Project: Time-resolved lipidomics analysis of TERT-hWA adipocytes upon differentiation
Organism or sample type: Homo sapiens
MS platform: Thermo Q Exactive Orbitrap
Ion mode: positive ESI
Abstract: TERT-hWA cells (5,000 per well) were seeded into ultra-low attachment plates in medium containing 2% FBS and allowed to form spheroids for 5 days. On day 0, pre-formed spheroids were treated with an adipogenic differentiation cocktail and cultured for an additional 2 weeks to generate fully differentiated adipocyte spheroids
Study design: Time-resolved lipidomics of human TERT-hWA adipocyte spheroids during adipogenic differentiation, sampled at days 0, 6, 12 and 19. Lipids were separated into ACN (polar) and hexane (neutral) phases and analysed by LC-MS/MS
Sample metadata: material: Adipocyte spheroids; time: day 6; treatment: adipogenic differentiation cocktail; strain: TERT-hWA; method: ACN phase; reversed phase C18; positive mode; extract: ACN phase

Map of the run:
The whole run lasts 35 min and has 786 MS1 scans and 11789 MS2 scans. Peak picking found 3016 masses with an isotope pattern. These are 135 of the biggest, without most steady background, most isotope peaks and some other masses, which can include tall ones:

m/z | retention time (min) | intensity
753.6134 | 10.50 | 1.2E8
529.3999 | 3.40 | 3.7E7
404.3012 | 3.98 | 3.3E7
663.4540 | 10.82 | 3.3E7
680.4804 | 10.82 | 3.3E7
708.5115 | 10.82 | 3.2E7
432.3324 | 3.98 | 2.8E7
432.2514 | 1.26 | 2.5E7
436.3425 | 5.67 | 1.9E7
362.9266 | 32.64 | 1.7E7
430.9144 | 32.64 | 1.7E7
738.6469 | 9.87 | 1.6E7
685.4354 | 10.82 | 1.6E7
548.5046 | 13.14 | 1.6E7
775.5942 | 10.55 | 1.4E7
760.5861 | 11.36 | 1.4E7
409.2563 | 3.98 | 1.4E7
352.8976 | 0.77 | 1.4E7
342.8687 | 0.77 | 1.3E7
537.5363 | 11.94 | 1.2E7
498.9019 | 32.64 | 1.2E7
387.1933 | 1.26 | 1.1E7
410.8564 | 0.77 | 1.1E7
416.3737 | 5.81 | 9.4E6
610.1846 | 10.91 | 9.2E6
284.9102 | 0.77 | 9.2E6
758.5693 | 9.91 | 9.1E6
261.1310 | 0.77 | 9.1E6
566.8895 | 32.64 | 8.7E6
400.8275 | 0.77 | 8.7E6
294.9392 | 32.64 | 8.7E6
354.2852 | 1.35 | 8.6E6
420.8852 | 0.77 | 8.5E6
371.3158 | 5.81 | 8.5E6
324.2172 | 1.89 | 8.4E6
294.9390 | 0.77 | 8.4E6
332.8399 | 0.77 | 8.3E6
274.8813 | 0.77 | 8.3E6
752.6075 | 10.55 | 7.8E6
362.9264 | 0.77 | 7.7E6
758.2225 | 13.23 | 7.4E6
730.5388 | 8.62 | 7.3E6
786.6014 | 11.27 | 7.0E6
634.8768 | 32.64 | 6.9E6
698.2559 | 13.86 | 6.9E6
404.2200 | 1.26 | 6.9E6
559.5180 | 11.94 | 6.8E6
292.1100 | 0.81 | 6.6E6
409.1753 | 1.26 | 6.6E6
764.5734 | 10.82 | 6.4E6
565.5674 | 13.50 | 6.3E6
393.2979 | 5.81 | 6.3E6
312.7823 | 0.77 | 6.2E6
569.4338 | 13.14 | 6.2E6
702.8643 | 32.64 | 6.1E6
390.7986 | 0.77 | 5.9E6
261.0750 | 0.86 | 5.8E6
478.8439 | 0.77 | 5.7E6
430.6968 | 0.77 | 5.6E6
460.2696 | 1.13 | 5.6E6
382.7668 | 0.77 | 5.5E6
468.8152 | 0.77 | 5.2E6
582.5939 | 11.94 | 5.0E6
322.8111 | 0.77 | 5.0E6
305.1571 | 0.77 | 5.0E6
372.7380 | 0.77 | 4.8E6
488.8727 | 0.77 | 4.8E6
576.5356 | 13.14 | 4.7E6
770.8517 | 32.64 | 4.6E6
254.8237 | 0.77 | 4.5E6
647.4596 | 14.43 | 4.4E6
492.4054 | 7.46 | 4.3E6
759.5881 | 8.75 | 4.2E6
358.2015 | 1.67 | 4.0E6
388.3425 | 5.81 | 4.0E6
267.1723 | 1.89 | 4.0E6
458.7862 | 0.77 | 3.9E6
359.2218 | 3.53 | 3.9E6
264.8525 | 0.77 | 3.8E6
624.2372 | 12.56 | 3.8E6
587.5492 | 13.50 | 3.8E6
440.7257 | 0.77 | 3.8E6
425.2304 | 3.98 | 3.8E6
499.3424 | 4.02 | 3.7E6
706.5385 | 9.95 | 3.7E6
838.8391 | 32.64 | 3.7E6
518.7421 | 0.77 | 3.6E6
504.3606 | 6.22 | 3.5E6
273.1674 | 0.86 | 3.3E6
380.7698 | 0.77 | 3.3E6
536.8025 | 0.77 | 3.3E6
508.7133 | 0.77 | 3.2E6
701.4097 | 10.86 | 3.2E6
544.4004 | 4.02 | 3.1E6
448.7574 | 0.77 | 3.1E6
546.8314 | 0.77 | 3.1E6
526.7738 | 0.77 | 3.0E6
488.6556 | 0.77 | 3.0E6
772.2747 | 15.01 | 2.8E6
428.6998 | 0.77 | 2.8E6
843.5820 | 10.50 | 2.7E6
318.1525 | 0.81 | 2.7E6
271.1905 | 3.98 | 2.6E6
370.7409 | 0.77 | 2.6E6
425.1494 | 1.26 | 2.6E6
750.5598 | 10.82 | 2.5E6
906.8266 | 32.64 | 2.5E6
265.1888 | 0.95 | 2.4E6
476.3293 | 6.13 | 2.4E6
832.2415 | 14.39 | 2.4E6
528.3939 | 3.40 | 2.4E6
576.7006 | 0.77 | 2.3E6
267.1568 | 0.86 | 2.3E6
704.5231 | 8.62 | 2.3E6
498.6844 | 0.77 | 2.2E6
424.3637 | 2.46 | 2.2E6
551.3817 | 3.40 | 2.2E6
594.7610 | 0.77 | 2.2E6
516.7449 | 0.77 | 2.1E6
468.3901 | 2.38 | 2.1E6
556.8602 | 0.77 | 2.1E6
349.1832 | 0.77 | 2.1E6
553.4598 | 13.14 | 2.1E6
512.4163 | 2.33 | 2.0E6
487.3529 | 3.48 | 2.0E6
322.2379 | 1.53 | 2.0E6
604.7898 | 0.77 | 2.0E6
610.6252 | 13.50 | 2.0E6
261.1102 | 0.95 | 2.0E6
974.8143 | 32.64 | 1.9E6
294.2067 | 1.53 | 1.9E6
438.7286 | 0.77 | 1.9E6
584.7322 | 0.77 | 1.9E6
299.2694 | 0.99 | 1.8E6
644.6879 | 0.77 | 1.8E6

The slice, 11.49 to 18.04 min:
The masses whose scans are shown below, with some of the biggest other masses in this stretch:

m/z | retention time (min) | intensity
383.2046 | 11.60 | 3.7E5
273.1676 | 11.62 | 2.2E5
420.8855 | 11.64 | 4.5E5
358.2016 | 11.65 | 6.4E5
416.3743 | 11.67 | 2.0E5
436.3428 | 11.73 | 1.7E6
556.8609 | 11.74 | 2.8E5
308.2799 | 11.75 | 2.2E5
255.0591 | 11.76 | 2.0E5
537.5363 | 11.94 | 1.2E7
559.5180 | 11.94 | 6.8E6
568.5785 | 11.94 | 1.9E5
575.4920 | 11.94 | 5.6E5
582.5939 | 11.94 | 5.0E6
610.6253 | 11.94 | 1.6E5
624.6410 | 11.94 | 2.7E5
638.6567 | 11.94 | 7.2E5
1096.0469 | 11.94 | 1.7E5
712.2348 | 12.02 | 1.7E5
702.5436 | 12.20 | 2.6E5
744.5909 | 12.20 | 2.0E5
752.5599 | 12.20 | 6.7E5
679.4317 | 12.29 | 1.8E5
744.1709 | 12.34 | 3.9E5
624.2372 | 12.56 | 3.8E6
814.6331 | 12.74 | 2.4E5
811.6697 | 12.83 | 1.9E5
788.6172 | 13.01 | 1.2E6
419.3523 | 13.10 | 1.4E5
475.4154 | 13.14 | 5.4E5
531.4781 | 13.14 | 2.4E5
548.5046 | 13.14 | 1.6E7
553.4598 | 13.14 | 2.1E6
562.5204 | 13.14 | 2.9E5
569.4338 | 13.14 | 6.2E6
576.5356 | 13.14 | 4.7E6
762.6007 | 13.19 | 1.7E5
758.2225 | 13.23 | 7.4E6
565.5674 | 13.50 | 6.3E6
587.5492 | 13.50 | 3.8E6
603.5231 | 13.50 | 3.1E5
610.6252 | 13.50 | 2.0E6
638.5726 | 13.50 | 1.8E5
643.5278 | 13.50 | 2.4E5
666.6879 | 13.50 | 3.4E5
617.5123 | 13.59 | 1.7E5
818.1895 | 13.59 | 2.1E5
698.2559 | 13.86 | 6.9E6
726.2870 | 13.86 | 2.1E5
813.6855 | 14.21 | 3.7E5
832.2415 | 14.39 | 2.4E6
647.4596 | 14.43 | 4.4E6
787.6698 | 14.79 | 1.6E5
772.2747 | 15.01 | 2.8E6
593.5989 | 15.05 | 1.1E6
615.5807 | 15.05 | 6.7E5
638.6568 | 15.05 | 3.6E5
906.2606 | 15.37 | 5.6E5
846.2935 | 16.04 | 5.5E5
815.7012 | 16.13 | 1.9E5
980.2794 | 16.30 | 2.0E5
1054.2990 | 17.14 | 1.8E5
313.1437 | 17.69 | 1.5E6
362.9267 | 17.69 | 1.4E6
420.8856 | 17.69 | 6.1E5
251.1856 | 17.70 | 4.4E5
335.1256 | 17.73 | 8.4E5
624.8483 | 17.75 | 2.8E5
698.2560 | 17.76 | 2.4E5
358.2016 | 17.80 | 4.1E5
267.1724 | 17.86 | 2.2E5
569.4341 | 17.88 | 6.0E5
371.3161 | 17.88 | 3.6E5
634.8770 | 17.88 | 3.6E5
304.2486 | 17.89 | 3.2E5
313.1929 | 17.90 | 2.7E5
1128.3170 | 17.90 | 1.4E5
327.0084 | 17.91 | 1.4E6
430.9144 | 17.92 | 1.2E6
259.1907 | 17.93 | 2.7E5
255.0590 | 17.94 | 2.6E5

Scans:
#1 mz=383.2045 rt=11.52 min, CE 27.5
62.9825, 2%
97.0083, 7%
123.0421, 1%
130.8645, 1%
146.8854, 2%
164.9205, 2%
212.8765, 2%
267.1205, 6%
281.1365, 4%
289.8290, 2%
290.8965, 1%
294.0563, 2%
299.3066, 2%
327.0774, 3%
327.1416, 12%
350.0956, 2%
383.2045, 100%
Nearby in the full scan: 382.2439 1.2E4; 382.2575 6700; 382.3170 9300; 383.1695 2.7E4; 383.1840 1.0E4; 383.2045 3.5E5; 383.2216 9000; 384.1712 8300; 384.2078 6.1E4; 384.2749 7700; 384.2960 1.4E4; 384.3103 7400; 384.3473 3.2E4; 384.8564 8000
The ion is C18H32NaO7+. A better scan would help confirm this.

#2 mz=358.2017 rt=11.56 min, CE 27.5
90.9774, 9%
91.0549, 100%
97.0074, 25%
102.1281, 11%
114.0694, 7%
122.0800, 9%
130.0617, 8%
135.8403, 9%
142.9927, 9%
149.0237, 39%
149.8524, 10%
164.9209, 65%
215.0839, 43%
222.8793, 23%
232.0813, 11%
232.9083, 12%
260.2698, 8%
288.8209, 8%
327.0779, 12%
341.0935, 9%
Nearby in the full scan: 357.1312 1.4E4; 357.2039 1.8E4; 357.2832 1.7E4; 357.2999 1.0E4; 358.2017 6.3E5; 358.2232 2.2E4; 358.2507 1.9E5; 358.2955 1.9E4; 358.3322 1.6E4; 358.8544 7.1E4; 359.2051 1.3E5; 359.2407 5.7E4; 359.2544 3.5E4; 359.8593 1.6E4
Tentative composition C21H28NO4+. The call may need more than this one scan. Some main peaks are unassigned, so the spectrum may be mixed.

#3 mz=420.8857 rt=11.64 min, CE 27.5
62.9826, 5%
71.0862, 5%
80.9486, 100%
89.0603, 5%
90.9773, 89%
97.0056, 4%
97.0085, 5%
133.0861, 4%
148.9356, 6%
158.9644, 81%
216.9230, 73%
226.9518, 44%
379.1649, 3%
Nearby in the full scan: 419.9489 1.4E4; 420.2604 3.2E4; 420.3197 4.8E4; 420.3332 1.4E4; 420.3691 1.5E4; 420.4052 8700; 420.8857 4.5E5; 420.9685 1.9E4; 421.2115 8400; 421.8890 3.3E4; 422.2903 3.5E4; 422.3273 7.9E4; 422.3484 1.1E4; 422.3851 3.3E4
Reads as inorganic or metal-containing ion.

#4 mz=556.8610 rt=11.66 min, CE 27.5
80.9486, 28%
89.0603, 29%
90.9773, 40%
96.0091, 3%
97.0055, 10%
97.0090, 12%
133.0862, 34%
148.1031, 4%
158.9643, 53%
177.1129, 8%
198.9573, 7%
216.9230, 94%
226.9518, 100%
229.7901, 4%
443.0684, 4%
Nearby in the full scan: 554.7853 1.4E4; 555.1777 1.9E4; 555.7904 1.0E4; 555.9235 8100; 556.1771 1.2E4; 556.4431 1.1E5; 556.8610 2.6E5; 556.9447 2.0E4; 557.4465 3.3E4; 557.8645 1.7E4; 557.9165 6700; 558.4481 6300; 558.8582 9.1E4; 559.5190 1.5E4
Reads as inorganic or metal-containing ion.

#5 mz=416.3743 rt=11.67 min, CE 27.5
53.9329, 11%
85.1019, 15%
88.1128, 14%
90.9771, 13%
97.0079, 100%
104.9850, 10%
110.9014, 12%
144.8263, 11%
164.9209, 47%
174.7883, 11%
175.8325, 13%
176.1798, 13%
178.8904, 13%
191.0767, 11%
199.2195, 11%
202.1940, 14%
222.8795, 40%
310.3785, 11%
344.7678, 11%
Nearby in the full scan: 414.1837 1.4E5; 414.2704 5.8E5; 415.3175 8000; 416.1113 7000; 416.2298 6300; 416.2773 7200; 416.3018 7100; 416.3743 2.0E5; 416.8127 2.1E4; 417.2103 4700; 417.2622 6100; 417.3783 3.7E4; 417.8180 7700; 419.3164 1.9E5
Tentative composition C24H50NO4+. A better scan would help confirm this. Some main peaks are unassigned, so the spectrum may be mixed.

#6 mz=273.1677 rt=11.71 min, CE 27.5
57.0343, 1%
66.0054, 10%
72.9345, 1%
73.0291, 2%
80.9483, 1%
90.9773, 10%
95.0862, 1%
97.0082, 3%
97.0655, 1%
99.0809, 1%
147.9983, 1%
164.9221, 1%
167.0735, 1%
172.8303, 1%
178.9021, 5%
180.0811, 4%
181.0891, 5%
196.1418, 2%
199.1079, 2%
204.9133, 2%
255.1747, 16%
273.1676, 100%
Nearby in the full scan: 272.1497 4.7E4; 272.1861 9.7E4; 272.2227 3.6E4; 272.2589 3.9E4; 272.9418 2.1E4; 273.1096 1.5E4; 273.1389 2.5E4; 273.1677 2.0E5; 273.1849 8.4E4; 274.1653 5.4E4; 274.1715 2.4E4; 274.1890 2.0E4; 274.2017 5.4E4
The ion is C12H26NaO5+. Another ion of the same compound would help confirm this. The spectrum may be mixed.

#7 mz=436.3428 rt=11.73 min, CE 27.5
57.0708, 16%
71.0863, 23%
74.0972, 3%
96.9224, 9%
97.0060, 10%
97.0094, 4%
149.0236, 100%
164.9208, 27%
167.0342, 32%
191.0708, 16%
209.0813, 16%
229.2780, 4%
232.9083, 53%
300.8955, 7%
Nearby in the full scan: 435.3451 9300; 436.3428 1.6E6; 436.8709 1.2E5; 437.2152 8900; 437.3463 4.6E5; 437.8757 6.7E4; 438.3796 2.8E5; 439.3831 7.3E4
Tentatively Diisononyl phthalate, CC(C)CCCCCCOC(=O)c1ccccc1C(=O)OCCCCCCC(C)C or a related isomer (C26H42O4, [M+NH4]+). Class: Benzene and substituted derivatives.
Annotated peaks: m/z 57.0708 C4H9+ | m/z 71.0863 C5H11+ | m/z 149.0236 C8H5O3+ | m/z 167.0342 C8H7O4+ | m/z 191.0708 C11H11O3+ | m/z 209.0813 C11H13O4+
Possible structures for C26H42O4 [M+NH4]+ (probability): Diisononyl phthalate, CC(C)CCCCCCOC(=O)c1ccccc1C(=O)OCCCCCCC(C)C: 0.27 | 3-O-pentadecyl 1-O-propyl benzene-1,3-dicarboxylate, CCCCCCCCCCCCCCCOC(=O)c1cccc(C(=O)OCCC)c1: 0.03 | Dinonyl phthalate, CCCCCCCCCOC(=O)c1ccccc1C(=O)OCCCCCCCCC: 0.03 | Octyl decyl phthalate, CCCCCCCCCCOC(=O)c1ccccc1C(=O)OCCCCCCCC: 0.03 | other: 0.64

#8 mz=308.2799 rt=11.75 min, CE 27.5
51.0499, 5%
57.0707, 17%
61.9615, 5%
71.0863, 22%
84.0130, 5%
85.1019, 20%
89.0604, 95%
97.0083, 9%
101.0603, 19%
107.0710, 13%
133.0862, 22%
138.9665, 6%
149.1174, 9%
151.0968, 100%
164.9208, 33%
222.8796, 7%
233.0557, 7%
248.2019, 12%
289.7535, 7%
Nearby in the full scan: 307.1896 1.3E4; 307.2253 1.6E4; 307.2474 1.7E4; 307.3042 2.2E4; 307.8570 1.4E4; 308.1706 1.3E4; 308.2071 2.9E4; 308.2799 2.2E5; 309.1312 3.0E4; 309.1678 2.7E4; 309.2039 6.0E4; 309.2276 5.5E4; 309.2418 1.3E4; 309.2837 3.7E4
Tentatively 2-[2-(2-decoxyethoxy)ethoxy]ethanol, CCCCCCCCCCOCCOCCOCCO or a related isomer (C16H34O4, [M+NH4]+). Class: Organooxygen compounds.
Annotated peaks: m/z 57.0707 C4H9+ | m/z 71.0863 C5H11+ | m/z 85.1019 C6H13+ | m/z 101.0603 C5H9O2+ | m/z 107.0710 C4H11O3+ | m/z 149.1174 C7H17O3+ | m/z 151.0968 C6H15O4+
Possible structures for C16H34O4 [M+NH4]+ (probability): 2-[2-(2-decoxyethoxy)ethoxy]ethanol, CCCCCCCCCCOCCOCCOCCO: 0.39 | 2-[2-(2-decan-2-yloxyethoxy)ethoxy]ethanol, CCCCCCCCC(C)OCCOCCOCCO: 0.18 | other: 0.43

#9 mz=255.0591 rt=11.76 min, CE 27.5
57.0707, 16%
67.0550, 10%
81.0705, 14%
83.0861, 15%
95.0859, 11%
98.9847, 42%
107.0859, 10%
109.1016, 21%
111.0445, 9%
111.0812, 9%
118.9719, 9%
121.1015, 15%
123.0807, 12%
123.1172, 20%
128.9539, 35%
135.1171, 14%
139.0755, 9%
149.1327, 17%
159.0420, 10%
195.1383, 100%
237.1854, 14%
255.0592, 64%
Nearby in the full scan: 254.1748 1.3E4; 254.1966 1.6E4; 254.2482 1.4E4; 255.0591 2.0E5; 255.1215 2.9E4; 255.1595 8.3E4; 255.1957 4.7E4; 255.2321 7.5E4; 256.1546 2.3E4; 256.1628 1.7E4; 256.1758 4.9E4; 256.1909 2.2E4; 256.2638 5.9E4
Formula: undetermined. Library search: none. The spectrum may be mixed.

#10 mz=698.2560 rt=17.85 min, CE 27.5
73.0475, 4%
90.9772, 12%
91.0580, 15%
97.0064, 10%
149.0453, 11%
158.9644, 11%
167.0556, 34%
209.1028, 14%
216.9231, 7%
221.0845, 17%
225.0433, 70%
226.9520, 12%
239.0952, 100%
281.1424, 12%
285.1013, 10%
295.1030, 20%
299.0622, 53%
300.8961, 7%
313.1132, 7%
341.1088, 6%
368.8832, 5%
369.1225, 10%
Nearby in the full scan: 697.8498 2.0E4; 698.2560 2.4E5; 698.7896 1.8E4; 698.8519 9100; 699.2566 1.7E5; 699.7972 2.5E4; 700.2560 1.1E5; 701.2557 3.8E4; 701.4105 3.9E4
Reads as siloxane background ion.

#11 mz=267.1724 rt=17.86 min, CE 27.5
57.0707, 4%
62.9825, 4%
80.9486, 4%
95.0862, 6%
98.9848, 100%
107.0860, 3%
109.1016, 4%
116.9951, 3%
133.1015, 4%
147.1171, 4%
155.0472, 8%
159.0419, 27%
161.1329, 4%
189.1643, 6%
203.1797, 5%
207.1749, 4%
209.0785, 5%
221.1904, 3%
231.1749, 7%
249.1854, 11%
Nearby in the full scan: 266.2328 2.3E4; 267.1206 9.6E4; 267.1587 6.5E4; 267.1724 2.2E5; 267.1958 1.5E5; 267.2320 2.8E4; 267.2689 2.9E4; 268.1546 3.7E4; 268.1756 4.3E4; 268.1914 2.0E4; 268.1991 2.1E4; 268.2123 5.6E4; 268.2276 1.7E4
[M+H]+ of C12H27O4P; best candidate, uncertain: Tributyl phosphate, CCCCOP(=O)(OCCCC)OCCCC. Class: Organic phosphoric acids and derivatives. A better scan would help confirm this. The spectrum may be mixed.
Annotated peaks: m/z 95.0862 C7H11+ | m/z 98.9848 H4O4P+ | m/z 109.1016 C8H13+ | m/z 147.1171 C11H15+ | m/z 155.0472 C4H12O4P+
Possible structures for C12H27O4P [M+H]+ (probability): Tributyl phosphate, CCCCOP(=O)(OCCCC)OCCCC: 0.55 | Triisobutyl phosphate, CC(C)COP(=O)(OCC(C)C)OCC(C)C: 0.05 | other: 0.40

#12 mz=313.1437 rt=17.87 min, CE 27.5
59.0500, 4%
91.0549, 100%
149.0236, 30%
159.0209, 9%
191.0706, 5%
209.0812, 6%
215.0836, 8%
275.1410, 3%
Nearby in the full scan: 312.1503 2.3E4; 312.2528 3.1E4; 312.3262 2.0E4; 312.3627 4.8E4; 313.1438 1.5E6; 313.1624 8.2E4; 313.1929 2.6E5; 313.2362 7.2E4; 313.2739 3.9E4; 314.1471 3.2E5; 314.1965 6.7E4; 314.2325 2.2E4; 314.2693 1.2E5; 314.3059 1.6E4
Likely Benzyl butyl phthalate, CCCCOC(=O)c1ccccc1C(=O)OCc1ccccc1 or a close isomer (C19H20O4, [M+H]+). Class: Benzene and substituted derivatives.
Annotated peaks: m/z 91.0549 C7H7+ | m/z 149.0236 C8H5O3+ | m/z 191.0706 C11H11O3+ | m/z 209.0812 C11H13O4+

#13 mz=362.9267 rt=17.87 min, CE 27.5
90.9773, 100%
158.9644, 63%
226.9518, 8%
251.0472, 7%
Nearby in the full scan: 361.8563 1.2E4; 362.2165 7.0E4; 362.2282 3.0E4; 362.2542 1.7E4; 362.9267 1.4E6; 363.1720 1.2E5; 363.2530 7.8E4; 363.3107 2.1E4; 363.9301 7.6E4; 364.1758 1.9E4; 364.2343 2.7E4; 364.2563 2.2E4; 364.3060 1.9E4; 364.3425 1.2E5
Reads as salt cluster ion.

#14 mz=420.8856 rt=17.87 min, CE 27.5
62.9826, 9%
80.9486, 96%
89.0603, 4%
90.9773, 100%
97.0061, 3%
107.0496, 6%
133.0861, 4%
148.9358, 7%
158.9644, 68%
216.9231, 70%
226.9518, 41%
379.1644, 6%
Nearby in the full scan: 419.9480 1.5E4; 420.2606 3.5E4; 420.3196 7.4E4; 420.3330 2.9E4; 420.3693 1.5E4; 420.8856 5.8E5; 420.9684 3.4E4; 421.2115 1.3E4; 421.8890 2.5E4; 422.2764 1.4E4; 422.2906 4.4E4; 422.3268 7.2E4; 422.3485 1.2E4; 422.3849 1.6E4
Reads as inorganic or metal-containing ion.

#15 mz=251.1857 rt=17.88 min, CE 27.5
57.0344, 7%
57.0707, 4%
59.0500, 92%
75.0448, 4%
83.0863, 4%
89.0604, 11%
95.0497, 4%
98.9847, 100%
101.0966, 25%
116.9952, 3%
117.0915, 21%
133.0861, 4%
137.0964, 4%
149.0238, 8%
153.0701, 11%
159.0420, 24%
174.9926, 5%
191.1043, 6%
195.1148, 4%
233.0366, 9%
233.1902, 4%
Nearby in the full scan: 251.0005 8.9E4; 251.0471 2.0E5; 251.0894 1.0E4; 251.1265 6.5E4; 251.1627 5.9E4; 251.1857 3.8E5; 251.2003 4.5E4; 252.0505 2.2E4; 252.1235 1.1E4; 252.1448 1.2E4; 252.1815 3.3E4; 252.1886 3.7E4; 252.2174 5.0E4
C12H27O5+; most likely C12H26O5 as [M+H]+. No structure assigned. Class: Organooxygen compounds. The spectrum may be mixed.
Annotated peaks: m/z 57.0344 C3H5O+ | m/z 59.0500 C3H7O+ | m/z 83.0863 C6H11+ | m/z 89.0604 C4H9O2+ | m/z 95.0497 C6H7O+ | m/z 101.0966 C6H13O+ | m/z 117.0915 C6H13O2+ | m/z 137.0964 C9H13O+
Possible structures for C12H26O5 [M+H]+ (probability): Tetrapropylene glycol, CC(O)COC(C)COC(C)COC(C)CO: 0.31 | 1-[2-[2-(2-hydroxypropoxy)propoxy]propoxy]propan-2-ol, CC(O)COCC(C)OCC(C)OCC(C)O: 0.06 | 3-[3-[3-(3-hydroxypropoxy)propoxy]propoxy]propan-1-ol, OCCCOCCCOCCCOCCCO: 0.05 | CC(O)COC(C)COCC(C)OCC(C)O: 0.03 | other: 0.55

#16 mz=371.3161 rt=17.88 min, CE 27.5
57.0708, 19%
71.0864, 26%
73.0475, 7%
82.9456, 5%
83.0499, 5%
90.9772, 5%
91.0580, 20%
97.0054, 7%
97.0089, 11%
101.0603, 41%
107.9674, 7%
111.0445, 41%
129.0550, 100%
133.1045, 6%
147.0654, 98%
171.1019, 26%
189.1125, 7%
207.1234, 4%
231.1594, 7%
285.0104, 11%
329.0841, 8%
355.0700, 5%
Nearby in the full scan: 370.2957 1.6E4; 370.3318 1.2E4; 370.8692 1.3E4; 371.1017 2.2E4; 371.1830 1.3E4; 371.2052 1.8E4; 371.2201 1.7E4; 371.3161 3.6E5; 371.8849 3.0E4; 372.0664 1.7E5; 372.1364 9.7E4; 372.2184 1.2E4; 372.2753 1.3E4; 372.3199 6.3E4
Likely Di(2-ethylhexyl) adipate, CCCCC(CC)COC(=O)CCCCC(=O)OCC(CC)CCCC (C22H42O4, [M+H]+). Class: Fatty Acyls.
Annotated peaks: m/z 57.0708 C4H9+ (piece *CCCC) | m/z 71.0864 C5H11+ | m/z 83.0499 C5H7O+ | m/z 101.0603 C5H9O2+ | m/z 111.0445 C6H7O2+ | m/z 129.0550 C6H9O3+ | m/z 147.0654 C6H11O4+ | m/z 171.1019 C9H15O3+ | m/z 189.1125 C9H17O4+ | m/z 231.1594 C12H23O4+
Possible structures for C22H42O4 [M+H]+ (probability): Di(2-ethylhexyl) adipate, CCCCC(CC)COC(=O)CCCCC(=O)OCC(CC)CCCC: 0.85 | other: 0.15

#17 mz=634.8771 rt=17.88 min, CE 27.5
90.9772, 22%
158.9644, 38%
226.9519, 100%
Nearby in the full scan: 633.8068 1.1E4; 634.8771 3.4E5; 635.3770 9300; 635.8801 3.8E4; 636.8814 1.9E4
Reads as salt cluster ion.

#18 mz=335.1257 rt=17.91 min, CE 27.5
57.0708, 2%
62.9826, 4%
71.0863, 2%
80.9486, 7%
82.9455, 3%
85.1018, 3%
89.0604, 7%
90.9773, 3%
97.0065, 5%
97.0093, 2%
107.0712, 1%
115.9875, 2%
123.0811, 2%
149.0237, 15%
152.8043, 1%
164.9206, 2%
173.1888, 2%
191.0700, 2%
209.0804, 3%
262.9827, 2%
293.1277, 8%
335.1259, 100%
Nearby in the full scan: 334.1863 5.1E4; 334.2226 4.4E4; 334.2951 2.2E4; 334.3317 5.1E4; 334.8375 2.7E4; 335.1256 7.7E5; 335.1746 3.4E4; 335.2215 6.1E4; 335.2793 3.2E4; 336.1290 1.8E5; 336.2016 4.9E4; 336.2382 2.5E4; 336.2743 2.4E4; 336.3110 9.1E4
The ion is C19H20NaO4+. Another ion of the same compound would help confirm this.

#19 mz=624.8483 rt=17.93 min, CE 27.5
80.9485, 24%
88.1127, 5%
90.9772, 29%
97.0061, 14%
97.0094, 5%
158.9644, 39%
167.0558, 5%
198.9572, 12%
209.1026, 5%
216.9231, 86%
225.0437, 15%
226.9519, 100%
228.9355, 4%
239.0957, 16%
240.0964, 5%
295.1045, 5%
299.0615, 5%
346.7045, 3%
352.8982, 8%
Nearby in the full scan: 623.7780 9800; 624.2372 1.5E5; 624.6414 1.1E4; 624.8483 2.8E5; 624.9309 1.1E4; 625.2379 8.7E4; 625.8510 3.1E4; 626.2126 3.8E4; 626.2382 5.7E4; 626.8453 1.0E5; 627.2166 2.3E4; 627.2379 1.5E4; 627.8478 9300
Reads as inorganic or metal-containing ion.

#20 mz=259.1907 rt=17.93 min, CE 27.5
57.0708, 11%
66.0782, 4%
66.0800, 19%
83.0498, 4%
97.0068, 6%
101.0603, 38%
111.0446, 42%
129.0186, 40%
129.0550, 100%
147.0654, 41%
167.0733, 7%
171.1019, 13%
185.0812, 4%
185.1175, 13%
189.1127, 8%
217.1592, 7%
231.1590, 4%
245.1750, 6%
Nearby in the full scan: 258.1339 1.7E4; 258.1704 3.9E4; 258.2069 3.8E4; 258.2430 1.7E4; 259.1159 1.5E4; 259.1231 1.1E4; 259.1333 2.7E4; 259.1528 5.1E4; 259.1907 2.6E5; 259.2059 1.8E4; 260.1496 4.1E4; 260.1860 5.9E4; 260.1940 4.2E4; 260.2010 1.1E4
C14H27O4+; most likely C14H26O4 as [M+H]+. No structure assigned. Class: Fatty Acyls.
Annotated peaks: m/z 57.0708 C4H9+ | m/z 83.0498 C5H7O+ | m/z 101.0603 C5H9O2+ | m/z 111.0446 C6H7O2+ | m/z 129.0550 C6H9O3+ | m/z 147.0654 C6H11O4+ | m/z 171.1019 C9H15O3+ | m/z 185.1175 C10H17O3+ | m/z 189.1127 C9H17O4+ | m/z 245.1750 C13H25O4+

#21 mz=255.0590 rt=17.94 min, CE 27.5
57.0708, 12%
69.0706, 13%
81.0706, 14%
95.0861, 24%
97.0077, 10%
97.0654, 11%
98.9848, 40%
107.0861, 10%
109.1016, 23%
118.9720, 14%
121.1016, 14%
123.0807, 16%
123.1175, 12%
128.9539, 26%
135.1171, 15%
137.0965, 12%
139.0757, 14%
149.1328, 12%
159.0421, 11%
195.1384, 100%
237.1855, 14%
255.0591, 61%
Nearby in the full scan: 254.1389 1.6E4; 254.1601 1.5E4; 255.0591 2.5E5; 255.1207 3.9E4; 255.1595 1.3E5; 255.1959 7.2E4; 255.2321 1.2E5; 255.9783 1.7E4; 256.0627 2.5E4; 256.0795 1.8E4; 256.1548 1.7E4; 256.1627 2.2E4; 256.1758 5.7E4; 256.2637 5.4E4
Formula: undetermined. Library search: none. The spectrum may be mixed.

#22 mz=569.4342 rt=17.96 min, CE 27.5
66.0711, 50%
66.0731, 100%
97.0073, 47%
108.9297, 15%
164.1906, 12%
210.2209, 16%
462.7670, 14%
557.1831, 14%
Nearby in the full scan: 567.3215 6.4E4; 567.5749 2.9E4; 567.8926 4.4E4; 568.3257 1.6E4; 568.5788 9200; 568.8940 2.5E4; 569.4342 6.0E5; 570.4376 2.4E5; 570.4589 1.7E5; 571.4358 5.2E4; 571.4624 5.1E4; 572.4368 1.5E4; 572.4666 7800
The ion is C35H62KO3+. Another ion of the same compound would help confirm this. Some main peaks are unassigned, so the spectrum may be mixed.

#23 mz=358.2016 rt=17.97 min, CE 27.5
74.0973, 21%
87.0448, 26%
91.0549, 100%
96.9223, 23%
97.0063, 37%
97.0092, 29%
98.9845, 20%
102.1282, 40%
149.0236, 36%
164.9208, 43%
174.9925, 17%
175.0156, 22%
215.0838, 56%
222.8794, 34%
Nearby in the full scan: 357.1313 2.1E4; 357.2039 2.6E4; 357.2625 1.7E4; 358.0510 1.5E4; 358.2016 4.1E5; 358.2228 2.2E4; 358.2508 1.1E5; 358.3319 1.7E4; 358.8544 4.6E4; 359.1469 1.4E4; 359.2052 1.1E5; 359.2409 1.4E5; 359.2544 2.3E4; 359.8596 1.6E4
Tentative composition C21H28NO4+. A better scan would help confirm this. Some main peaks are unassigned, so the spectrum may be mixed.

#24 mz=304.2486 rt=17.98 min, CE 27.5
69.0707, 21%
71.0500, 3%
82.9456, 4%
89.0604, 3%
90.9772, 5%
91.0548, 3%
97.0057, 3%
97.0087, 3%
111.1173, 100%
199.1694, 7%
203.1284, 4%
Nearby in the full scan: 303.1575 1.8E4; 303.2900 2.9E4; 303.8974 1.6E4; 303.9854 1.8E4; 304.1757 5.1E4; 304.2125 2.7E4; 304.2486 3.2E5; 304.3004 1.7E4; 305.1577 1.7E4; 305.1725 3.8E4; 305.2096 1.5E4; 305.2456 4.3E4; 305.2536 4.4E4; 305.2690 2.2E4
Likely 2,2,4-Trimethyl-1,3-pentadienol diisobutyrate, CC(C)C(=O)OCC(C)(C)C(OC(=O)C(C)C)C(C)C (C16H30O4, [M+NH4]+). Class: Carboxylic acids and derivatives.
Annotated peaks: m/z 69.0707 C5H9+ | m/z 111.1173 C8H15+ | m/z 199.1694 C12H23O2+
Possible structures for C16H30O4 [M+NH4]+ (probability): 2,2,4-Trimethyl-1,3-pentadienol diisobutyrate, CC(C)C(=O)OCC(C)(C)C(OC(=O)C(C)C)C(C)C: 0.87 | (3-butanoyloxy-2,2,4-trimethylpentyl) butanoate, CCCC(=O)OCC(C)(C)C(OC(=O)CCC)C(C)C: 0.04 | other: 0.09

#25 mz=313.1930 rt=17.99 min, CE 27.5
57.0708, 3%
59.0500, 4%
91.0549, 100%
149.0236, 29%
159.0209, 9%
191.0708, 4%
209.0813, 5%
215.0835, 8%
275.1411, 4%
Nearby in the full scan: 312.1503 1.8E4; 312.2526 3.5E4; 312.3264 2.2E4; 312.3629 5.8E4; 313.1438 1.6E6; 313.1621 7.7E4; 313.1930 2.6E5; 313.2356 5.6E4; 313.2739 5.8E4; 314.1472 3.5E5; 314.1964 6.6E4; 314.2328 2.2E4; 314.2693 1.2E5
Low-mass fragments fit 91.0549 C7H7+. Ranked ion formulas (unconfirmed): C17H30O3P+ 0.32. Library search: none. The spectrum may be mixed.

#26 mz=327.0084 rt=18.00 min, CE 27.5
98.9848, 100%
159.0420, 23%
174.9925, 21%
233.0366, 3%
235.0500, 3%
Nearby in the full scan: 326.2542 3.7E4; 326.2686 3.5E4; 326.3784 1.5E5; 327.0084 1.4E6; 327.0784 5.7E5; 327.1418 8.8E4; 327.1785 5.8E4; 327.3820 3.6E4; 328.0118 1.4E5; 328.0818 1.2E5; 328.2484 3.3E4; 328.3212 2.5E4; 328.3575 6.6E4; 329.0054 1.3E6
Tentative composition C9H19Cl3O4P+.

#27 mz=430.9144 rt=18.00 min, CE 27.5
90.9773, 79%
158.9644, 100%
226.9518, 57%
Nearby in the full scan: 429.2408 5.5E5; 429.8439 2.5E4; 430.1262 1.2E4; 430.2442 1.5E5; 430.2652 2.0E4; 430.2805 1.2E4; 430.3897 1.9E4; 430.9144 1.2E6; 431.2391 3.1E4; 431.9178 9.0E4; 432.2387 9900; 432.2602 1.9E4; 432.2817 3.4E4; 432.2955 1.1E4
Reads as salt cluster ion.

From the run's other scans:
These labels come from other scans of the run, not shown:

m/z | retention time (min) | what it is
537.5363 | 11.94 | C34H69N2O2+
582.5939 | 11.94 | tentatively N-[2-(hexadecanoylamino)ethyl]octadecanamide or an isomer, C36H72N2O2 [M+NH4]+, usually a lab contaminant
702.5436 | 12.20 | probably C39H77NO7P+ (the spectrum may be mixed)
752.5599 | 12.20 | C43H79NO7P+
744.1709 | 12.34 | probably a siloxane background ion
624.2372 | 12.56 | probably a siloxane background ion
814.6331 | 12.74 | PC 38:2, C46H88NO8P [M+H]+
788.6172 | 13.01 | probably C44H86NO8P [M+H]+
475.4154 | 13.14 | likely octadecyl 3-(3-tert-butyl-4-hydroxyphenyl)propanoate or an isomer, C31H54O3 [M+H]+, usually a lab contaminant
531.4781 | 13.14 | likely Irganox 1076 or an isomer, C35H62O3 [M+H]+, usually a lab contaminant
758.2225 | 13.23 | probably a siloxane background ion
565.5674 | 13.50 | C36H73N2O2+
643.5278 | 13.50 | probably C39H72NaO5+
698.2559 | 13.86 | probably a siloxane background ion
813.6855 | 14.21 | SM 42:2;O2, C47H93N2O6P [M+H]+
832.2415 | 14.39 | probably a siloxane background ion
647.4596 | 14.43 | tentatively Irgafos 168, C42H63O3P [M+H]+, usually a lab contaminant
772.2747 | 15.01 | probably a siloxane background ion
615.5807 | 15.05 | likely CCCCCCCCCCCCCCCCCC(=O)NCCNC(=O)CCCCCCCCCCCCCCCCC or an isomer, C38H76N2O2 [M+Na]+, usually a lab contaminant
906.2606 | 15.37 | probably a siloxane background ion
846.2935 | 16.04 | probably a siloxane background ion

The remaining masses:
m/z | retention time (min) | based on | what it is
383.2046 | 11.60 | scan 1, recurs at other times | probably C18H32NaO7+ (perhaps background, or a peak's tail)
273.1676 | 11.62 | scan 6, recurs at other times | probably C12H26NaO5+ (the spectrum may be mixed) (perhaps background, or a peak's tail)
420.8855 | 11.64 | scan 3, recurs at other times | probably an inorganic or metal-containing ion (perhaps background, or a peak's tail)
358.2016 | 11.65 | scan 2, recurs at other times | tentatively C21H28NO4+ (the spectrum may be mixed) (perhaps background, or a peak's tail)
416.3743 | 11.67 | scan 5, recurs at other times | tentatively C24H50NO4+ (the spectrum may be mixed) (perhaps background, or a peak's tail)
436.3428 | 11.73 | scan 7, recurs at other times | tentatively Diisononyl phthalate or an isomer, C26H42O4 [M+NH4]+, usually a lab contaminant (perhaps background, or a peak's tail)
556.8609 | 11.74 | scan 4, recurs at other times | probably an inorganic or metal-containing ion (perhaps background, or a peak's tail)
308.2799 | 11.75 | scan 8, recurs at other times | tentatively 2-[2-(2-decoxyethoxy)ethoxy]ethanol or an isomer, C16H34O4 [M+NH4]+, usually a lab contaminant (perhaps background, or a peak's tail)
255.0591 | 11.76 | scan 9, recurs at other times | unknown (perhaps background, or a peak's tail)
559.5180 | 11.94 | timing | probably [M+Na]+ of the molecule that gives 537.5363 (C34H68N2O2)
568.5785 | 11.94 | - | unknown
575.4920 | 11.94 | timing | probably [M+K]+ of the molecule that gives 537.5363 (C34H68N2O2)
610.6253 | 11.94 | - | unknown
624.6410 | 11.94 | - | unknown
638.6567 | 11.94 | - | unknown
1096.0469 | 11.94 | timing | probably [2M+Na]+ of the molecule that gives 537.5363 (C34H68N2O2)
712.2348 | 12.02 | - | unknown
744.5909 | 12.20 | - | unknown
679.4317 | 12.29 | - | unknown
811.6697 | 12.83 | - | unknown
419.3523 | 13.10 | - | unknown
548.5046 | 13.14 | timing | probably [M+NH4]+ of the molecule that gives 531.4781 (likely Irganox 1076 or an isomer), usually a lab contaminant
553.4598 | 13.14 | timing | probably [M+Na]+ of the molecule that gives 531.4781 (likely Irganox 1076 or an isomer), usually a lab contaminant
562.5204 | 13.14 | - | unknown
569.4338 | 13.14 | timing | probably [M+K]+ of the molecule that gives 531.4781 (likely Irganox 1076 or an isomer), usually a lab contaminant
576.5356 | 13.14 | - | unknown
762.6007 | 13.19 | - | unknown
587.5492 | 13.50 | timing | probably [M+Na]+ of the molecule that gives 565.5674 (C36H72N2O2)
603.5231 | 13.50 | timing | probably [M+K]+ of the molecule that gives 565.5674 (C36H72N2O2)
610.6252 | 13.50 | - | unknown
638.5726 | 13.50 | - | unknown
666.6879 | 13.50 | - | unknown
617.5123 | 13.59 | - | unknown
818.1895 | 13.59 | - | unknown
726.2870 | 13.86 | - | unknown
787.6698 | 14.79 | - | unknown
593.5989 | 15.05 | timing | probably [M+H]+ of the molecule that gives 615.5807 (C38H76N2O2), usually a lab contaminant
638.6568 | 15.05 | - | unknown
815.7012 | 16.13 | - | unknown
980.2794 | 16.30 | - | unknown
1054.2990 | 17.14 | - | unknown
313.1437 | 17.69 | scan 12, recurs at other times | likely Benzyl butyl phthalate or an isomer, C19H20O4 [M+H]+, usually a lab contaminant (perhaps background, or a peak's tail)
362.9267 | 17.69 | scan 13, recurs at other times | probably a salt cluster ion (perhaps background, or a peak's tail)
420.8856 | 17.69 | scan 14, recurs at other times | probably an inorganic or metal-containing ion (perhaps background, or a peak's tail)
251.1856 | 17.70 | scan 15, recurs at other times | probably C12H26O5 [M+H]+ (the spectrum may be mixed) (perhaps background, or a peak's tail)
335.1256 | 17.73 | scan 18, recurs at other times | probably C19H20NaO4+ (perhaps background, or a peak's tail)
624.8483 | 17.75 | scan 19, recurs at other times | probably an inorganic or metal-containing ion (perhaps background, or a peak's tail)
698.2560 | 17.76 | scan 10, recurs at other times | probably a siloxane background ion (perhaps background, or a peak's tail)
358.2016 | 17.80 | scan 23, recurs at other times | tentatively C21H28NO4+ (the spectrum may be mixed) (perhaps background, or a peak's tail)
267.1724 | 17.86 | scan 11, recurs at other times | tentatively Tributyl phosphate, C12H27O4P [M+H]+ (the spectrum may be mixed), usually a lab contaminant (perhaps background, or a peak's tail)
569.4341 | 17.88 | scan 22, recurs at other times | probably C35H62KO3+ (the spectrum may be mixed) (perhaps background, or a peak's tail)
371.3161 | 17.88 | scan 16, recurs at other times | likely Di(2-ethylhexyl) adipate, C22H42O4 [M+H]+, usually a lab contaminant (perhaps background, or a peak's tail)
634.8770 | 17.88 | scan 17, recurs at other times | probably a salt cluster ion (perhaps background, or a peak's tail)
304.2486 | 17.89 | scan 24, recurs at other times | likely 2,2,4-Trimethyl-1,3-pentadienol diisobutyrate, C16H30O4 [M+NH4]+, usually a lab contaminant (perhaps background, or a peak's tail)
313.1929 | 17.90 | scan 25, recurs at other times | unknown (perhaps background, or a peak's tail)
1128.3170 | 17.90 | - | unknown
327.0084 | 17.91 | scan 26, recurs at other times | tentatively C9H19Cl3O4P+ (perhaps background, or a peak's tail)
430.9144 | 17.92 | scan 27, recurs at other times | probably a salt cluster ion (perhaps background, or a peak's tail)
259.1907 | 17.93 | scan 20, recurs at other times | probably C14H26O4 [M+H]+ (perhaps background, or a peak's tail)
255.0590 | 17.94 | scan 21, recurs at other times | unknown (perhaps background, or a peak's tail)

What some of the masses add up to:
- At 11.94 min, 4 masses probably come from one molecule, C34H68N2O2: 537.5363 [M+H]+, 559.5180 [M+Na]+, 575.4920 [M+K]+ and 1096.0469 [2M+Na]+.
- At 13.14 min, 4 masses probably come from one molecule, likely Irganox 1076 or an isomer (C35H62O3), usually a lab contaminant: 531.4781 [M+H]+, 553.4598 [M+Na]+, 548.5046 [M+NH4]+ and 569.4338 [M+K]+.
- At 13.50 min, 3 masses probably come from one molecule, C36H72N2O2: 565.5674 [M+H]+, 587.5492 [M+Na]+ and 603.5231 [M+K]+.
- At 15.05 min, 2 masses probably come from one molecule, likely CCCCCCCCCCCCCCCCCC(=O)NCCNC(=O)CCCCCCCCCCCCCCCCC or an isomer (C38H76N2O2), usually a lab contaminant: 615.5807 [M+Na]+ and 593.5989 [M+H]+.